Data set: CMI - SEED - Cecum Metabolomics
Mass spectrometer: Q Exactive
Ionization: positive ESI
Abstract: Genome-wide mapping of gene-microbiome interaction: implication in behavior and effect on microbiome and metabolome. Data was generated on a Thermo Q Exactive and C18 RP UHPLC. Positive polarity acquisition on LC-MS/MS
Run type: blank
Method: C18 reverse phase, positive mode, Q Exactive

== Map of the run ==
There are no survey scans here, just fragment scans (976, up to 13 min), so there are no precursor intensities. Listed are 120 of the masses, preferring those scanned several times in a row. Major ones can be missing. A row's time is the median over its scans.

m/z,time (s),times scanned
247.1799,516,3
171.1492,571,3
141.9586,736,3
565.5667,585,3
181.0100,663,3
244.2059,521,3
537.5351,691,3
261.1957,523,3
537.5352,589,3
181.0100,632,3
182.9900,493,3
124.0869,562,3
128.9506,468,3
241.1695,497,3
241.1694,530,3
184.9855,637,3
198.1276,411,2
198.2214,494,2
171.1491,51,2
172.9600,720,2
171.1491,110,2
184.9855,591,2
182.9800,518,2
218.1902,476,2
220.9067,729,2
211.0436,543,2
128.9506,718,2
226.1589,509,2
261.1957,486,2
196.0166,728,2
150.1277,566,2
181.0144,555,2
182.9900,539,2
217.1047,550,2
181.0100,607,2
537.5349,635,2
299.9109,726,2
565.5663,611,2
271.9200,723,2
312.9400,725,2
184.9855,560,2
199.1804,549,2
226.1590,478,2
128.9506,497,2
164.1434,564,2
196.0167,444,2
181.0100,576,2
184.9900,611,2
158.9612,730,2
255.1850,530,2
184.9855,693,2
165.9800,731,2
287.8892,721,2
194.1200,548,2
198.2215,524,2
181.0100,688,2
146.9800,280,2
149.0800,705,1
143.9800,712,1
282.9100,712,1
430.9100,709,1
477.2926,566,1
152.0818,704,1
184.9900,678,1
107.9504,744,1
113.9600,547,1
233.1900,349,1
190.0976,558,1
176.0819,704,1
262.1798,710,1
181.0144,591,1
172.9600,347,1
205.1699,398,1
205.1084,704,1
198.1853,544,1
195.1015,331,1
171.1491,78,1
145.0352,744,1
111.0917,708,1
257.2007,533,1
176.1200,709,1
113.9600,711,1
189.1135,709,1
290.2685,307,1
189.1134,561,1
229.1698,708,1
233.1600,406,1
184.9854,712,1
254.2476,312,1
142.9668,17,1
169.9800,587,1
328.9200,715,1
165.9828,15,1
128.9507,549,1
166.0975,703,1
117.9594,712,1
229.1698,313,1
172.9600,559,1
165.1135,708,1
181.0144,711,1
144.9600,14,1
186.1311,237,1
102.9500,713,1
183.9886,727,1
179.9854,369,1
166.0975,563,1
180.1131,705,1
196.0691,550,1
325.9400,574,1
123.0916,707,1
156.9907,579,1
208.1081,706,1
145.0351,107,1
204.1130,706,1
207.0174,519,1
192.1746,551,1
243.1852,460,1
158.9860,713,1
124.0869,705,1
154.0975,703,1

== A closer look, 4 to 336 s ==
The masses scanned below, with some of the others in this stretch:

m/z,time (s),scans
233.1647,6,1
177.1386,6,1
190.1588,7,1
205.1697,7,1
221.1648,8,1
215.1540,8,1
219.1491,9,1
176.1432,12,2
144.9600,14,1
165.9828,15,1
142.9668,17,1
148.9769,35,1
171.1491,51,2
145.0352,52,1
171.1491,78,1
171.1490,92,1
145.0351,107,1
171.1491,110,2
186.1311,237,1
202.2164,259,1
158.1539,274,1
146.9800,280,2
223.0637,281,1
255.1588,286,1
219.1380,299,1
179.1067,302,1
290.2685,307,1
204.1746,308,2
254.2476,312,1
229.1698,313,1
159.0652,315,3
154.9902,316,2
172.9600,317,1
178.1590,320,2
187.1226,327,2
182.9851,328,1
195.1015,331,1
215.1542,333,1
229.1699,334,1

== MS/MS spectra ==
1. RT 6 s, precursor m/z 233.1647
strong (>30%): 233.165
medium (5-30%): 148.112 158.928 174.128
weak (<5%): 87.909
Ion C14H21N2O+, likely [M+H]+ of C14H20N2O; structure open. Estimated probability 0.89.
Annotated peaks: m/z 233.165 C14H21N2O+ precursor | m/z 174.128 C12H16N+ | m/z 148.112 C10H14N+

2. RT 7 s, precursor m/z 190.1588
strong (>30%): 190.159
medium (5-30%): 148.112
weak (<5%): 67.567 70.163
Ion formula C13H20N+; adduct and structure open. A better scan would help confirm this. Estimated probability 0.94.
Annotated peaks: m/z 190.159 C13H20N+ precursor | m/z 148.112 C10H14N+

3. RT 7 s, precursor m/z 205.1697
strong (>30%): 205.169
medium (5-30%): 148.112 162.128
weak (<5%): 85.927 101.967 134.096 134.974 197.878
Ion C13H21N2+, likely [M+H]+ of C13H20N2; structure open. Estimated probability 0.93.
Annotated peaks: m/z 205.169 C13H21N2+ precursor | m/z 162.128 C11H16N+ | m/z 148.112 C10H14N+ | m/z 134.096 C9H12N+
Ranked candidates for C13H20N2 [M+H]+: 1-(2-phenylethyl)-1,4-diazepane, c1ccc(CCN2CCCNCC2)cc1 (0.11) | other (0.89)

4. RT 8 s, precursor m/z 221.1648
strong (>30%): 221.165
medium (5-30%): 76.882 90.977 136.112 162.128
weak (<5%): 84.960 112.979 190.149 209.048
Ion formula probably C13H21N2O+.

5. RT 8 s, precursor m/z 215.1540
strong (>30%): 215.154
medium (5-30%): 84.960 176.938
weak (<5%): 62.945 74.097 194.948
Ion formula C14H19N2+; adduct and structure open. This ion alone may not settle the call.

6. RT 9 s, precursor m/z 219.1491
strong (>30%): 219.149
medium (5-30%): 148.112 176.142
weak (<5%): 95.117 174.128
Ion C13H19N2O+, likely [M+H]+ of C13H18N2O; structure open. Estimated probability 0.89.
Annotated peaks: m/z 219.149 C13H19N2O+ precursor | m/z 176.142 C12H18N+ | m/z 174.128 C12H16N+ | m/z 148.112 C10H14N+

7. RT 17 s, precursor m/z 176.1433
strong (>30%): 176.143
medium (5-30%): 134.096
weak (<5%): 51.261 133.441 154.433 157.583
Ion formula C12H18N+; adduct and structure open. A better scan would help confirm this. Estimated probability 0.96.
Annotated peaks: m/z 176.143 C12H18N+ precursor | m/z 134.096 C9H12N+

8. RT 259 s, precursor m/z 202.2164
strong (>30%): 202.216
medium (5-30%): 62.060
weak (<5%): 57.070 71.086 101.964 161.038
Ion formula C12H28NO+; adduct and structure open. Estimated probability 0.99.
Annotated peaks: m/z 202.216 C12H28NO+ precursor | m/z 71.086 C5H11+ | m/z 62.060 C2H8NO+ | m/z 57.070 C4H9+
Ranked candidates for C12H27NO [M+H]+: 2-(7-methylnonoxy)ethanamine, CCC(C)CCCCCCOCCN (0.09) | 2-(decan-2-ylamino)ethanol, CCCCCCCCC(C)NCCO (0.04) | other (0.87)

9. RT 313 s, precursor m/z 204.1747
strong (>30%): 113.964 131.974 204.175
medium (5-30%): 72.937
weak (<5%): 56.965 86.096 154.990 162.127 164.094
Ion formula probably C14H22N+. This ion alone may not settle the call. Much of the strong signal is not assigned to this ion.

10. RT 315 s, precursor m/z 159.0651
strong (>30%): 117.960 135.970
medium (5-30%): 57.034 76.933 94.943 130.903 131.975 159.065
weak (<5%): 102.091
Likely inorganic or metal-containing ion. Estimated probability 0.80.

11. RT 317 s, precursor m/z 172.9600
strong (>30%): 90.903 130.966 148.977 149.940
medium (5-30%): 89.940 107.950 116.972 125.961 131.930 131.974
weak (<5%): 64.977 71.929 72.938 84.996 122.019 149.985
Likely inorganic or metal-containing ion. Estimated probability 0.80.

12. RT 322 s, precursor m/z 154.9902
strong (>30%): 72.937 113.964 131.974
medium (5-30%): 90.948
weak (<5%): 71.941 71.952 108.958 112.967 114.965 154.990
Likely inorganic or metal-containing ion. Estimated probability 0.80.

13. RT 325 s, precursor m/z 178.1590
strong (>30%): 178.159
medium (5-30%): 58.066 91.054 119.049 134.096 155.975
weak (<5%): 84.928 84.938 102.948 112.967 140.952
Ion formula probably C12H20N+.

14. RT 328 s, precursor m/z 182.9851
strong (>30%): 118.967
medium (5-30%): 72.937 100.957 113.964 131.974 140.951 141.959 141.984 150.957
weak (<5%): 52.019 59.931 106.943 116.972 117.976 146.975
Likely inorganic or metal-containing ion. Estimated probability 0.80.

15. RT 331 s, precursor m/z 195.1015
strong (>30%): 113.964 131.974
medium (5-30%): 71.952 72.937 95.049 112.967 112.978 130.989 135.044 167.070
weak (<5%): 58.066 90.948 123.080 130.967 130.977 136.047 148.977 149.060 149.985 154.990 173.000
Ion C11H15O3+, likely [M+H]+ of C11H14O3; structure open. Much of the strong signal is not assigned to this ion.

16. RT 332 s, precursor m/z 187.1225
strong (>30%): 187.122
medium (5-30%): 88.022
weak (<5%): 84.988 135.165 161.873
Ion formula C12H15N2+; adduct and structure open. A better scan would help confirm this.

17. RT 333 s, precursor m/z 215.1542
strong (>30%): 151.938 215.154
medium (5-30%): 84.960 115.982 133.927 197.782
Likely inorganic or metal-containing ion. A better scan would help confirm this. Estimated probability 0.78.

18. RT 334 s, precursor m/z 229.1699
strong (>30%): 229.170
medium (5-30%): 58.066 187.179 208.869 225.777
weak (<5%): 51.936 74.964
Ion formula probably C15H21N2+. A better scan would help confirm this.

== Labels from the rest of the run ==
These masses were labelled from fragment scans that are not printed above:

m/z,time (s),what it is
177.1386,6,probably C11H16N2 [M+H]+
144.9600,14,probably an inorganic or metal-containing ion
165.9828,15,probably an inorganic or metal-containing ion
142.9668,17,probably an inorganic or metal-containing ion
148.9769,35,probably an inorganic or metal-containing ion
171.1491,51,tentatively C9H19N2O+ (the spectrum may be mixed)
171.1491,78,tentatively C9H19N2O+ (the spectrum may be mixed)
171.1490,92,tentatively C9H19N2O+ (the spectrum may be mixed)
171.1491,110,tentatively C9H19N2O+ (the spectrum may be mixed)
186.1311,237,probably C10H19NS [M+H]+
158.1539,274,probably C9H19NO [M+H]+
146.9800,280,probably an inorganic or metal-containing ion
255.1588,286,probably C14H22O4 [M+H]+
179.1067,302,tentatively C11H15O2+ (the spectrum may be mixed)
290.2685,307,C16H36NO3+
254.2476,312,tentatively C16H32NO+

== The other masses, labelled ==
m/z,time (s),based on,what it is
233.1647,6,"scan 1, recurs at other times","probably C14H20N2O [M+H]+ (perhaps background, or a peak's tail)"
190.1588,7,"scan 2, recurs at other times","probably C13H20N+ (perhaps background, or a peak's tail)"
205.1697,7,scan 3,probably C13H20N2 [M+H]+
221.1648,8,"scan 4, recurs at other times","tentatively C13H21N2O+ (perhaps background, or a peak's tail)"
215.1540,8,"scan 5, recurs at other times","probably C14H19N2+ (perhaps background, or a peak's tail)"
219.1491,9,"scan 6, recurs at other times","probably C13H18N2O [M+H]+ (perhaps background, or a peak's tail)"
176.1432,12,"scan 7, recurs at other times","probably C12H18N+ (perhaps background, or a peak's tail)"
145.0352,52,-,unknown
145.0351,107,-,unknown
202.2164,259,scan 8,C12H28NO+
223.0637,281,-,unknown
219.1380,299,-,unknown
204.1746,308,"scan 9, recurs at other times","tentatively C14H22N+ (the spectrum may be mixed) (perhaps background, or a peak's tail)"
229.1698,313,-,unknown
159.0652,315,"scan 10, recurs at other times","probably an inorganic or metal-containing ion (perhaps background, or a peak's tail)"
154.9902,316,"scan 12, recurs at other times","probably an inorganic or metal-containing ion (perhaps background, or a peak's tail)"
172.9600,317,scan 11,probably an inorganic or metal-containing ion
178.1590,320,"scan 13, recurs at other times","tentatively C12H20N+ (perhaps background, or a peak's tail)"
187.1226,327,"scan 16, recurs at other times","probably C12H15N2+ (perhaps background, or a peak's tail)"
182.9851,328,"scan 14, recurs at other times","probably an inorganic or metal-containing ion (perhaps background, or a peak's tail)"
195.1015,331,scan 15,probably C11H14O3 [M+H]+ (the spectrum may be mixed)
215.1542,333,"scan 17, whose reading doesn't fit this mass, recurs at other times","unknown (perhaps background, or a peak's tail)"
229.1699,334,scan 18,tentatively C15H21N2+